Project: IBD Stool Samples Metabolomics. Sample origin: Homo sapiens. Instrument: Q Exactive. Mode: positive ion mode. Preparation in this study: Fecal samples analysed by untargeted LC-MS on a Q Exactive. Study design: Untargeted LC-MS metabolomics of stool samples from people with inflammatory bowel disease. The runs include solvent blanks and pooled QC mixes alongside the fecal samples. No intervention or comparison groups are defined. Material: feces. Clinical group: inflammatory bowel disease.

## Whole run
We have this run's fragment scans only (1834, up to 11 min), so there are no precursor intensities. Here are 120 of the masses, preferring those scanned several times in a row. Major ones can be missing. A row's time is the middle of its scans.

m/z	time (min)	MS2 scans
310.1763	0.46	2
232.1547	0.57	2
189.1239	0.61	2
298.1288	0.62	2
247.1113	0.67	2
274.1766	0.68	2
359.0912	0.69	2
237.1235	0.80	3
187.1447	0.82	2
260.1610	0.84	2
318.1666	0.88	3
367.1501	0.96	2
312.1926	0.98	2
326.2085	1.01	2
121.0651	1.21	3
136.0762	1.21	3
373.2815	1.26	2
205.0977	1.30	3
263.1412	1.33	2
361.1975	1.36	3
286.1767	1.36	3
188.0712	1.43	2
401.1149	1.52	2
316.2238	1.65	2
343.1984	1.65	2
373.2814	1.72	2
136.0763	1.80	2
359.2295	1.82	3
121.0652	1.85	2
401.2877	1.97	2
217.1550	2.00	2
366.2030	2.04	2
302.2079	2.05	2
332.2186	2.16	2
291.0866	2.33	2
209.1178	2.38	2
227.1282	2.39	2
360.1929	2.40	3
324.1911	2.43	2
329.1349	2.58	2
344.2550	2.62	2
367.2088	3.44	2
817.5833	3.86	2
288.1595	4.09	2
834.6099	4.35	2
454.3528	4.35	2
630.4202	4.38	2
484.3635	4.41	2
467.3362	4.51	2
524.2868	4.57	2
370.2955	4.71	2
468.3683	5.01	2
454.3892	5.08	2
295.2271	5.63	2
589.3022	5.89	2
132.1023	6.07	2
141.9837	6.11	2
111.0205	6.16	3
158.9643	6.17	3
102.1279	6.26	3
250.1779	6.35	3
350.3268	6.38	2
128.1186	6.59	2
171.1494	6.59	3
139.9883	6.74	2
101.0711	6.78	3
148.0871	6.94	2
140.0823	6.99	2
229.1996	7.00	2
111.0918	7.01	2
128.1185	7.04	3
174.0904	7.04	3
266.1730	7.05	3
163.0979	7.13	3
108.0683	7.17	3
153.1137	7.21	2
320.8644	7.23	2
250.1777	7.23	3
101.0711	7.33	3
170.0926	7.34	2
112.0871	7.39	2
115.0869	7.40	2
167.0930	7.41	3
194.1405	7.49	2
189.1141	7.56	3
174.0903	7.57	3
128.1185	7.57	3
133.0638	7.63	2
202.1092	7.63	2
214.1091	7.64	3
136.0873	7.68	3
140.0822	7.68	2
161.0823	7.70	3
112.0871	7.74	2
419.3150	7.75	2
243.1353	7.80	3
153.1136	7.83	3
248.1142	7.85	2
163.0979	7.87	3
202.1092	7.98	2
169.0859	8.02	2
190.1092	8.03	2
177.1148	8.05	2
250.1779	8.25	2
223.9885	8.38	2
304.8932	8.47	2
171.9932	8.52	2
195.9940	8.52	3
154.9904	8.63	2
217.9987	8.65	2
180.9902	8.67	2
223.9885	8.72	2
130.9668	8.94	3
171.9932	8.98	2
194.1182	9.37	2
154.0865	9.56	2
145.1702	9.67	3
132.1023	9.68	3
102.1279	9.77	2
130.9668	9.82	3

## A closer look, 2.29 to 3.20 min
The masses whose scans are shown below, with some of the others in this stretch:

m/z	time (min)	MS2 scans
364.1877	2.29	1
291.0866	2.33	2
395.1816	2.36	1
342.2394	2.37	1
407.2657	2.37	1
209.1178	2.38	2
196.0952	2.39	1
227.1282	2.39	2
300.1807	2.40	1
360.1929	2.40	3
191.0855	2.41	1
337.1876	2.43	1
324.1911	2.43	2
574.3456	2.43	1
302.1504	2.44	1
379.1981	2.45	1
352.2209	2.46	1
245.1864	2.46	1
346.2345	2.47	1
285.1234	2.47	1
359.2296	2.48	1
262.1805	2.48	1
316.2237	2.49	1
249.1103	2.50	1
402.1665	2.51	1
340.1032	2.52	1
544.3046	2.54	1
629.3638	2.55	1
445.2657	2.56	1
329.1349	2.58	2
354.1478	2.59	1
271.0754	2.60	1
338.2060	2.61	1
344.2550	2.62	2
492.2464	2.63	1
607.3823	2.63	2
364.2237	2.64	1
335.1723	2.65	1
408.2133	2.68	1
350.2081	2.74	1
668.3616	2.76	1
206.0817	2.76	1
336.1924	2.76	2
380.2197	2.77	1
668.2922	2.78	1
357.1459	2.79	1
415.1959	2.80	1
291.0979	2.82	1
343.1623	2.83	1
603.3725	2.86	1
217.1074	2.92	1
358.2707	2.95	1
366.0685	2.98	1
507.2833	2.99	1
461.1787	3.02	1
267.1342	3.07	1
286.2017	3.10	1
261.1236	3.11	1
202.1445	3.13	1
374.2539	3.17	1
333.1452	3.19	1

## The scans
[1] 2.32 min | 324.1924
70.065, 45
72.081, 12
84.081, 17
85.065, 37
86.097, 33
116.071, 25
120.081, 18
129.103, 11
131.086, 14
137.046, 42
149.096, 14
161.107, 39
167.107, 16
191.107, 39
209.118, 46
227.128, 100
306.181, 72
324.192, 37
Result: Ion formula probably C16H26N3O4+.
Peak assignments: 324.192 precursor; 306.181 C16H24N3O3+; 227.128 C12H19O4+; 209.118 C12H17O3+; 191.107 C12H15O2+; 167.107 C10H15O2+; 161.107 C10H13N2+; 149.096 C10H13O+; 131.086 C10H11+; 129.103 C6H13N2O+; 120.081 C8H10N+; 116.071 C5H10NO2+; 86.097 C5H12N+; 85.065 C5H9O+; 84.081 C5H10N+; 72.081 C4H10N+; 70.065 C4H8N+

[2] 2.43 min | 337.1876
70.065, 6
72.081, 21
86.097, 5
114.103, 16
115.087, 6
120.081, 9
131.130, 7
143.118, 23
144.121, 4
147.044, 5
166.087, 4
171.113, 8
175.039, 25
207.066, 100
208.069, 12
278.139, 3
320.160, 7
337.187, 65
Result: [M+H]+ of C16H24N4O4; probably Sinapoylagmatine, COc1cc(C=CC(=O)NCCCCN=C(N)N)cc(OC)c1O or a near isomer. Likely class: Cinnamic acids and derivatives.
Candidates for C16H24N4O4 [M+H]+, with the chance of each: 33% Sinapoylagmatine, COc1cc(C=CC(=O)NCCCCN=C(N)N)cc(OC)c1O; 67% none of these
Peak assignments: 337.187 precursor; 320.160 C16H22N3O4+; 207.066 C11H11O4+; 175.039 C10H7O3+; 171.113 C8H15N2O2+; 166.087 C9H12NO2+; 147.044 C9H7O2+; 143.118 C7H15N2O+; 131.130 C5H15N4+; 120.081 C8H10N+; 115.087 C5H11N2O+; 114.103 C5H12N3+; 86.097 C5H12N+; 72.081 C4H10N+; 70.065 C4H8N+

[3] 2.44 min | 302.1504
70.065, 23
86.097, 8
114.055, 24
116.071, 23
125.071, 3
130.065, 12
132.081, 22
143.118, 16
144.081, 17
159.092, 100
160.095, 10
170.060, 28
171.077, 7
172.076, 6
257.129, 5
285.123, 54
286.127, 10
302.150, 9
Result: C16H19N3O3, [M+H]+: trp-pro or an isomer (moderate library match). NC(Cc1c[nH]c2ccccc12)C(=O)N1CCCC1C(=O)O.
Peak assignments: 302.150 precursor; 285.123 C16H17N2O3+; 257.129 C15H17N2O2+; 170.060 C11H8NO+; 159.092 C10H11N2+; 144.081 C10H10N+; 132.081 C9H10N+

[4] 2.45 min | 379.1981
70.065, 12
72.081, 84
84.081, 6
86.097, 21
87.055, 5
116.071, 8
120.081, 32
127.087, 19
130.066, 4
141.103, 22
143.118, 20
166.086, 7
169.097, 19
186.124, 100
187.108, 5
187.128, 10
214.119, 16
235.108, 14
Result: Tentatively Asn-Val-Phe, CC(C)C(NC(=O)C(N)CC(N)=O)C(=O)NC(Cc1ccccc1)C(=O)O or a related isomer (C18H26N4O5, [M+H]+). Likely class: Polypeptides.
Peak assignments: 235.108 C12H15N2O3+; 214.119 C9H16N3O3+; 187.108 C8H15N2O3+; 186.124 C8H16N3O2+; 169.097 C8H13N2O2+; 166.086 C9H12NO2+; 143.118 C7H15N2O+; 141.103 C7H13N2O+; 130.066 C9H8N+; 127.087 C6H11N2O+; 120.081 C8H10N+; 116.071 C5H10NO2+; 87.055 C3H7N2O+; 86.097 C5H12N+; 84.081 C5H10N+; 72.081 C4H10N+; 70.065 C4H8N+

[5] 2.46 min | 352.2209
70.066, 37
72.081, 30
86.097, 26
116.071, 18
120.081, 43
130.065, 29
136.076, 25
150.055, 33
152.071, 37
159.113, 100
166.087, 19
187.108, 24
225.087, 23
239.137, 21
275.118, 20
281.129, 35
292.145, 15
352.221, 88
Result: C16H31N3NaO4+; most likely C16H31N3O4 as [M+Na]+. No structure assigned.
Peak assignments: 352.221 precursor; 239.137 C10H20N2NaO3+; 187.108 C8H15N2O3+; 166.087 C9H12NO2+; 159.113 C7H15N2O2+; 152.071 C8H10NO2+; 150.055 C8H8NO2+; 136.076 C8H10NO+; 130.065 C9H8N+; 120.081 C8H10N+; 116.071 C5H10NO2+; 86.097 C5H12N+; 72.081 C4H10N+; 70.066 C4H8N+

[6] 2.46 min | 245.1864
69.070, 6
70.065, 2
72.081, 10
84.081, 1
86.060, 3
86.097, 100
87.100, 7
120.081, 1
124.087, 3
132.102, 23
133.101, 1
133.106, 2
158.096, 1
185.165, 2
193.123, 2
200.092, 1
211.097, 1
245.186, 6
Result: Level 2: H-Leu-Ile-OH | C12H24N2O3 | [M+H]+ | CCC(C)C(NC(=O)C(N)CC(C)C)C(=O)O Stereochemistry is not determined. Compound class: Organic acids and derivatives / Carboxylic acids and derivatives.
Peak assignments: 245.186 precursor; 185.165 C10H21N2O+; 133.101 C10H13+; 132.102 C6H14NO2+; 120.081 C8H10N+; 86.097 C5H12N+; 84.081 C5H10N+; 72.081 C4H10N+; 70.065 C4H8N+; 69.070 C5H9+

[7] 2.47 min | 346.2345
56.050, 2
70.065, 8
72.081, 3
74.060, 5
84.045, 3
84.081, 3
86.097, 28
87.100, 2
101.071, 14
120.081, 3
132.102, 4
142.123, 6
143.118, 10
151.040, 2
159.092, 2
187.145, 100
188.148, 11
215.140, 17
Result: C16H32N3O5+; most likely C16H31N3O5 as [M+H]+. No structure assigned. Likely class: Polypeptides.
Candidates for C16H31N3O5 [M+H]+, with the chance of each: 13% Thr-Ile-Ile, CCC(C)C(NC(=O)C(NC(=O)C(N)C(C)O)C(C)CC)C(=O)O; 7% Thr-Ile-Leu, CCC(C)C(NC(=O)C(N)C(C)O)C(=O)NC(CC(C)C)C(=O)O; 5% Thr-Leu-Ile, CCC(C)C(NC(=O)C(CC(C)C)NC(=O)C(N)C(C)O)C(=O)O; 75% none of these
Peak assignments: 215.140 C10H19N2O3+; 187.145 C9H19N2O2+; 143.118 C7H15N2O+; 142.123 C8H16NO+; 132.102 C6H14NO2+; 101.071 C4H9N2O+; 86.097 C5H12N+; 74.060 C3H8NO+; 70.065 C4H8N+

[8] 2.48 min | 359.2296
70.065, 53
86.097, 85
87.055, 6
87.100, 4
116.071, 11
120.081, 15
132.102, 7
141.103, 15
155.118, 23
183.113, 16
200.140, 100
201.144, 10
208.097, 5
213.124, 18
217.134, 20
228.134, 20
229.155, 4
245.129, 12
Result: Tentatively Asn-Leu-Ile, CCC(C)C(NC(=O)C(CC(C)C)NC(=O)C(N)CC(N)=O)C(=O)O or a related isomer (C16H30N4O5, [M+H]+). Likely class: Polypeptides.
Peak assignments: 245.129 C14H17N2O2+; 229.155 C11H21N2O3+; 228.134 C10H18N3O3+; 217.134 C13H17N2O+; 213.124 C10H17N2O3+; 200.140 C9H18N3O2+; 183.113 C9H15N2O2+; 155.118 C8H15N2O+; 141.103 C7H13N2O+; 132.102 C6H14NO2+; 120.081 C8H10N+; 116.071 C5H10NO2+; 87.055 C3H7N2O+; 86.097 C5H12N+; 70.065 C4H8N+

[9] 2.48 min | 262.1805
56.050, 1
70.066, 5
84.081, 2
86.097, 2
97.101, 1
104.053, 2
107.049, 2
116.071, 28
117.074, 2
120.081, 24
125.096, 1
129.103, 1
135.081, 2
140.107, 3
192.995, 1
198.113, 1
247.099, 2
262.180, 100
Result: Ion formula C16H24NO2+; adduct and structure open.
Peak assignments: 262.180 precursor; 140.107 C8H14NO+; 135.081 C9H11O+; 125.096 C8H13O+; 120.081 C8H10N+; 116.071 C5H10NO2+; 107.049 C7H7O+; 97.101 C7H13+; 86.097 C5H12N+; 84.081 C5H10N+; 70.066 C4H8N+; 56.050 C3H6N+

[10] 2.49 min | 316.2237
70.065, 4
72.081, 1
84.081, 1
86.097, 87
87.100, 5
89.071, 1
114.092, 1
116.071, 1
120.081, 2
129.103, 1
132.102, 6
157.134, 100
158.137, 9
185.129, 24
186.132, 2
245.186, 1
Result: C15H30N3O4+; most likely C15H29N3O4 as [M+H]+. No structure assigned.
Candidates for C15H29N3O4 [M+H]+, with the chance of each: 8% Ala-Ile-Ile, CCC(C)C(NC(=O)C(NC(=O)C(C)N)C(C)CC)C(=O)O; 6% Ala-Ile-Leu, CCC(C)C(NC(=O)C(C)N)C(=O)NC(CC(C)C)C(=O)O; 5% Ala-Leu-Ile, CCC(C)C(NC(=O)C(CC(C)C)NC(=O)C(C)N)C(=O)O; 3% Ala-Leu-Leu, CC(C)CC(NC(=O)C(CC(C)C)NC(=O)C(C)N)C(=O)O; 78% none of these
Peak assignments: 185.129 C9H17N2O2+; 157.134 C8H17N2O+; 132.102 C6H14NO2+; 86.097 C5H12N+

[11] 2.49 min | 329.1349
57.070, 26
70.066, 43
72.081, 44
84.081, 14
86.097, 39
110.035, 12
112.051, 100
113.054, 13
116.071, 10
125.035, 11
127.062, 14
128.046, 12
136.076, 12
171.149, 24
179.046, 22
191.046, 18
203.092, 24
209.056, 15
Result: C14H21N2O7+; most likely C14H20N2O7 as [M+H]+. No structure assigned. A better scan would help confirm this.
Peak assignments: 209.056 C9H9N2O4+; 203.092 C9H15O5+; 179.046 C8H7N2O3+; 136.076 C8H10NO+; 125.035 C5H5N2O2+; 116.071 C5H10NO2+; 86.097 C5H12N+; 84.081 C5H10N+; 72.081 C4H10N+; 70.066 C4H8N+; 57.070 C4H9+

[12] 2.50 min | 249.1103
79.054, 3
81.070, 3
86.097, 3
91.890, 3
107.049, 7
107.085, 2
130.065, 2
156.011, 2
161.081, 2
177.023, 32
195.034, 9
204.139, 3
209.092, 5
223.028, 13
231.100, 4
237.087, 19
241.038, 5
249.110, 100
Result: Ion formula C12H18NaO4+; adduct and structure open. A better scan would help confirm this.

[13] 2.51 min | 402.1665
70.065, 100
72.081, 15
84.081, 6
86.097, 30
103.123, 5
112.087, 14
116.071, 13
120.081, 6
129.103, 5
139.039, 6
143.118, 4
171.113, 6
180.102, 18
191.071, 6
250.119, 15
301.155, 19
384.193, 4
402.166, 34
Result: Ion formula probably C20H24N3O6+. A better scan would help confirm this.
Peak assignments: 402.166 precursor; 301.155 C17H21N2O3+; 250.119 C12H16N3O3+; 191.071 C11H11O3+; 180.102 C10H14NO2+; 171.113 C8H15N2O2+; 139.039 C7H7O3+; 129.103 C6H13N2O+; 120.081 C8H10N+; 116.071 C5H10NO2+; 112.087 C5H10N3+; 103.123 C5H15N2+; 86.097 C5H12N+; 84.081 C5H10N+; 72.081 C4H10N+; 70.065 C4H8N+

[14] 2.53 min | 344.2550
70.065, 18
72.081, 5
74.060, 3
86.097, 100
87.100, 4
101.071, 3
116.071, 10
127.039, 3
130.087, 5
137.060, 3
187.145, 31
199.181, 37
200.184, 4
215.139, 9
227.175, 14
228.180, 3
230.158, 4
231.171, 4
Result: C17H34N3O4+; most likely C17H33N3O4 as [M+H]+. No structure assigned.
Candidates for C17H33N3O4 [M+H]+, with the chance of each: 5% Leu-Leu-Val, CC(C)CC(N)C(=O)NC(CC(C)C)C(=O)NC(C(=O)O)C(C)C; 3% Ile-Leu-Val, CCC(C)C(N)C(=O)NC(CC(C)C)C(=O)NC(C(=O)O)C(C)C; 3% Leu-Ile-Val, CCC(C)C(NC(=O)C(N)CC(C)C)C(=O)NC(C(=O)O)C(C)C; 89% none of these
Peak assignments: 227.175 C12H23N2O2+; 215.139 C10H19N2O3+; 199.181 C11H23N2O+; 187.145 C9H19N2O2+; 130.087 C6H12NO2+; 116.071 C5H10NO2+; 86.097 C5H12N+; 72.081 C4H10N+; 70.065 C4H8N+

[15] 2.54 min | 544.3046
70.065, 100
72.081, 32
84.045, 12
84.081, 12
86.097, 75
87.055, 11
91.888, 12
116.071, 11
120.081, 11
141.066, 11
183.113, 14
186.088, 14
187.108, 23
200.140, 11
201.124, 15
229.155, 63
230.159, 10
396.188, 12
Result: Formula candidates: C26H46N3O7S+, score 0.08. Low-mass fragments fit 141.066 C6H9N2O2+, 120.081 C8H10N+, 116.071 C5H10NO2+, 87.055 C3H7N2O+, 86.097 C5H12N+, 84.081 C5H10N+, 84.045 C4H6NO+, 72.081 C4H10N+, 70.065 C4H8N+. Possible markers: 86.097 (leucine or isoleucine immonium), 70.065 (proline immonium).

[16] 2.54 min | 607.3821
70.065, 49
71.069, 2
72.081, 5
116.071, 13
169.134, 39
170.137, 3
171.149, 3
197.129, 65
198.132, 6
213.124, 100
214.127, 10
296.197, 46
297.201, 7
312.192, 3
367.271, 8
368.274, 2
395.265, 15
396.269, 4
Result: Tentatively CC(C)C(NC(=O)C1CCCN1)C(=O)NC(C(=O)NC(C(=O)N1CCCC1C(=O)N1CCCC1C(=O)O)C(C)C)C(C)C or a related isomer (C30H50N6O7, [M+H]+). Likely class: Polypeptides.
Peak assignments: 395.265 C20H35N4O4+; 296.197 C15H26N3O3+; 213.124 C10H17N2O3+; 197.129 C10H17N2O2+; 169.134 C9H17N2O+; 116.071 C5H10NO2+; 72.081 C4H10N+; 70.065 C4H8N+

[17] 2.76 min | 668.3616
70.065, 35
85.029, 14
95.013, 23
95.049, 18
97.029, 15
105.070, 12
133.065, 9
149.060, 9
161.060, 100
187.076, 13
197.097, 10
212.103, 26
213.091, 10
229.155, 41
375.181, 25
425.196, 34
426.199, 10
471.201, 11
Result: Low-mass fragments fit 105.070 C8H9+, 97.029 C5H5O2+, 95.049 C6H7O+, 95.013 C5H3O2+, 85.029 C4H5O2+, 70.065 C4H8N+. Possible markers: 70.065 (proline immonium).

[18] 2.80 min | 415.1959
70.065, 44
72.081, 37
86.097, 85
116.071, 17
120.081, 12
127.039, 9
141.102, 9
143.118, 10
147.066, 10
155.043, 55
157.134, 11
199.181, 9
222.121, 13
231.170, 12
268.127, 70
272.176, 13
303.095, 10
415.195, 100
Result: Low-mass fragments fit 147.066 C6H11O4+, 143.118 C7H15N2O+, 141.102 C7H13N2O+, 127.039 C6H7O3+, 120.081 C8H10N+, 116.071 C5H10NO2+, 86.097 C5H12N+, 72.081 C4H10N+, 70.065 C4H8N+. Possible markers: 86.097 (leucine or isoleucine immonium), 70.065 (proline immonium).

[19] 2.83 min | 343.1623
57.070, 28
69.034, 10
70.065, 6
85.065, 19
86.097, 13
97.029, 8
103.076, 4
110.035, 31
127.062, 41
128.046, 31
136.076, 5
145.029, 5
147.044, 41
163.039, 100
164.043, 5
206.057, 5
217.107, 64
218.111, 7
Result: Low-mass fragments fit 110.035 C4H4N3O+, 97.029 C5H5O2+, 86.097 C5H12N+, 85.065 C5H9O+, 70.065 C4H8N+, 69.034 C4H5O+, 57.070 C4H9+.

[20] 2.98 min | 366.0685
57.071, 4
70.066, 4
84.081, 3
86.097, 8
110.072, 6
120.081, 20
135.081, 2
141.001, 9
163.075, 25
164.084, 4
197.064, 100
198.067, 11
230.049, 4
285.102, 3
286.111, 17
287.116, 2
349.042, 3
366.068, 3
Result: Formula candidates: C13H20NO7S2+, score 0.18; C16H17ClN3O3S+, score 0.16. Precursor loses SO3 to 286.111. Low-mass fragments fit 120.081 C8H10N+, 110.072 C5H8N3+, 86.097 C5H12N+. Possible markers: 120.081 (phenylalanine immonium).

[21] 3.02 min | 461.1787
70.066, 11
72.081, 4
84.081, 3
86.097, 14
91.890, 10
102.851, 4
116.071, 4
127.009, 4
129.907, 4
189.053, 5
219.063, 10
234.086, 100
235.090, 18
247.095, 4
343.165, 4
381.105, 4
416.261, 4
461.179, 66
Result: Low-mass fragments fit 86.097 C5H12N+, 70.066 C4H8N+.

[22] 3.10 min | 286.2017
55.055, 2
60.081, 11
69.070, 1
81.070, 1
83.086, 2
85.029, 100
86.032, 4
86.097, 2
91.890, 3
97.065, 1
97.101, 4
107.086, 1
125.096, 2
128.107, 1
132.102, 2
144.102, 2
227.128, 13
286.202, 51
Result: Ion formula C15H28NO4+; adduct and structure open. Likely class: Fatty Acyls.
Peak assignments: 286.202 precursor; 227.128 C12H19O4+; 97.101 C7H13+; 85.029 C4H5O2+; 60.081 C3H10N+

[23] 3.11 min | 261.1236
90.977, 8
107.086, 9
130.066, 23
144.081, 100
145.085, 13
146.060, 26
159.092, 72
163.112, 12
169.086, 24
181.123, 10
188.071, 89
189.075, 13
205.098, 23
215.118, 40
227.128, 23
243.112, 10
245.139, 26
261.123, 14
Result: C14H17N2O3+; most likely C14H16N2O3 as [M+H]+. No structure assigned. Likely class: Carboxylic acids and derivatives.
Candidates for C14H16N2O3 [M+H]+, with the chance of each: 12% 3-(1H-indol-3-yl)-2-(propanoylamino)propanoic acid, CCC(=O)NC(Cc1c[nH]c2ccccc12)C(=O)O (in silico); 88% none of these
Peak assignments: 261.123 precursor; 243.112 C14H15N2O2+; 215.118 C13H15N2O+; 205.098 C11H13N2O2+; 188.071 C11H10NO2+; 169.086 C9H13O3+; 163.112 C11H15O+; 159.092 C10H11N2+; 146.060 C9H8NO+; 144.081 C10H10N+; 130.066 C9H8N+; 107.086 C8H11+

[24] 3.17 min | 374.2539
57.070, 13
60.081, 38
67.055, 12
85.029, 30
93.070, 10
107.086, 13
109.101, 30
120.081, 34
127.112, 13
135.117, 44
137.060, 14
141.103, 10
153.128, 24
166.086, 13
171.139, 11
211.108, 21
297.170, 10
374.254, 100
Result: C19H36NO6+; most likely C19H35NO6 as [M+H]+. No structure assigned. Likely class: Fatty Acyls. A better scan would help confirm this.
Peak assignments: 374.254 precursor; 297.170 C16H25O5+; 171.139 C10H19O2+; 166.086 C9H12NO2+; 153.128 C10H17O+; 137.060 C8H9O2+; 135.117 C10H15+; 127.112 C8H15O+; 120.081 C8H10N+; 109.101 C8H13+; 107.086 C8H11+; 93.070 C7H9+; 85.029 C4H5O2+; 67.055 C5H7+; 60.081 C3H10N+; 57.070 C4H9+

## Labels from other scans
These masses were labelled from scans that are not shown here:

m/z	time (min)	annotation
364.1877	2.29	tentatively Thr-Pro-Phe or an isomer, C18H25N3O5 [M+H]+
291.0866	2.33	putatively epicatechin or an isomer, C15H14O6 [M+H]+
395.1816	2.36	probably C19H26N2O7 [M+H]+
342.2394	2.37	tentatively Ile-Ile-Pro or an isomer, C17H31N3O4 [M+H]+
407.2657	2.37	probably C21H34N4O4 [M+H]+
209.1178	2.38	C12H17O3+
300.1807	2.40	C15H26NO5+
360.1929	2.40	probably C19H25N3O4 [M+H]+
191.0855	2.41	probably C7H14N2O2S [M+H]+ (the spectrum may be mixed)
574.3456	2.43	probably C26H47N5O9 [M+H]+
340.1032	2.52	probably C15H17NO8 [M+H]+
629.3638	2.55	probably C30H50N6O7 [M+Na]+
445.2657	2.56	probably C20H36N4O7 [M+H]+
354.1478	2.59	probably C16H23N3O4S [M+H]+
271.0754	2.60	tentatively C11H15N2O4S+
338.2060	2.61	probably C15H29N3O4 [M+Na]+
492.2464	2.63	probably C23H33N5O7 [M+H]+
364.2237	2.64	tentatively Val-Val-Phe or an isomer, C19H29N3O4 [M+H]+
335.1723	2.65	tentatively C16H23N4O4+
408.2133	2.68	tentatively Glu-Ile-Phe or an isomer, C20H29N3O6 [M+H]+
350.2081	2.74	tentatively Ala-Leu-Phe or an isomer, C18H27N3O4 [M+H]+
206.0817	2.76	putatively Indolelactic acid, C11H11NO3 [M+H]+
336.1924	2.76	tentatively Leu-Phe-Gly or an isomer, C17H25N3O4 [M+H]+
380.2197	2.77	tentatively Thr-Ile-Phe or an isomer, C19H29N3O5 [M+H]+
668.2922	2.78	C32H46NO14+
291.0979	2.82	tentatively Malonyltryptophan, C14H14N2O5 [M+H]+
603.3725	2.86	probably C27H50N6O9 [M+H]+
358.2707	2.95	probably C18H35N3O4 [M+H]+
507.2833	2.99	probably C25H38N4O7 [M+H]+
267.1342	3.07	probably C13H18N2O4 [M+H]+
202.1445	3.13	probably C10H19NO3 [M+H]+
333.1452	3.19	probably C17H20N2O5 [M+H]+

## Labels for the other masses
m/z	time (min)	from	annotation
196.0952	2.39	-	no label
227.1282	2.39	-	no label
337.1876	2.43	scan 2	likely Sinapoylagmatine or an isomer, C16H24N4O4 [M+H]+
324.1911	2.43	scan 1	tentatively C16H26N3O4+
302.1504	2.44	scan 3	tentatively trp-pro or an isomer, C16H19N3O3 [M+H]+
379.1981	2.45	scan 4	tentatively Asn-Val-Phe or an isomer, C18H26N4O5 [M+H]+
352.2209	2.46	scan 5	probably C16H31N3O4 [M+Na]+
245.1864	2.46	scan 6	putatively H-Leu-Ile-OH or an isomer, C12H24N2O3 [M+H]+
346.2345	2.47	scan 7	probably C16H31N3O5 [M+H]+
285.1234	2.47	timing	probably [M+H-NH3]+ of the molecule that gives 302.1504 (tentatively trp-pro or an isomer)
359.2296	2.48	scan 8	tentatively Asn-Leu-Ile or an isomer, C16H30N4O5 [M+H]+
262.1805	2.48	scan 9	C16H24NO2+
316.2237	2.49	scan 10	probably C15H29N3O4 [M+H]+
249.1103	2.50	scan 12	probably C12H18NaO4+
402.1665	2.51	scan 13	tentatively C20H24N3O6+
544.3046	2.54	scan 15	no label
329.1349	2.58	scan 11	probably C14H20N2O7 [M+H]+
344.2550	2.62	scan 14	probably C17H33N3O4 [M+H]+
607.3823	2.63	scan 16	tentatively CC(C)C(NC(=O)C1CCCN1)C(=O)NC(C(=O)NC(C(=O)N1CCCC1C(=O)N1CCCC1C(=O)O)C(C)C)C(C)C or an isomer, C30H50N6O7 [M+H]+
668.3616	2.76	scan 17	no label
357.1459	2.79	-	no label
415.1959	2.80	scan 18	no label
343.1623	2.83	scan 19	no label
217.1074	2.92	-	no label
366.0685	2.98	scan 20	no label
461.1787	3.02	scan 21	no label
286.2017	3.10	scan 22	C15H28NO4+
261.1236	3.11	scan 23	probably C14H16N2O3 [M+H]+
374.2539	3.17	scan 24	probably C19H35NO6 [M+H]+

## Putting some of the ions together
- At 2.44 min, 2 masses probably come from one molecule, tentatively trp-pro or an isomer (C16H19N3O3): 302.1504 [M+H]+ and 285.1234 [M+H-NH3]+.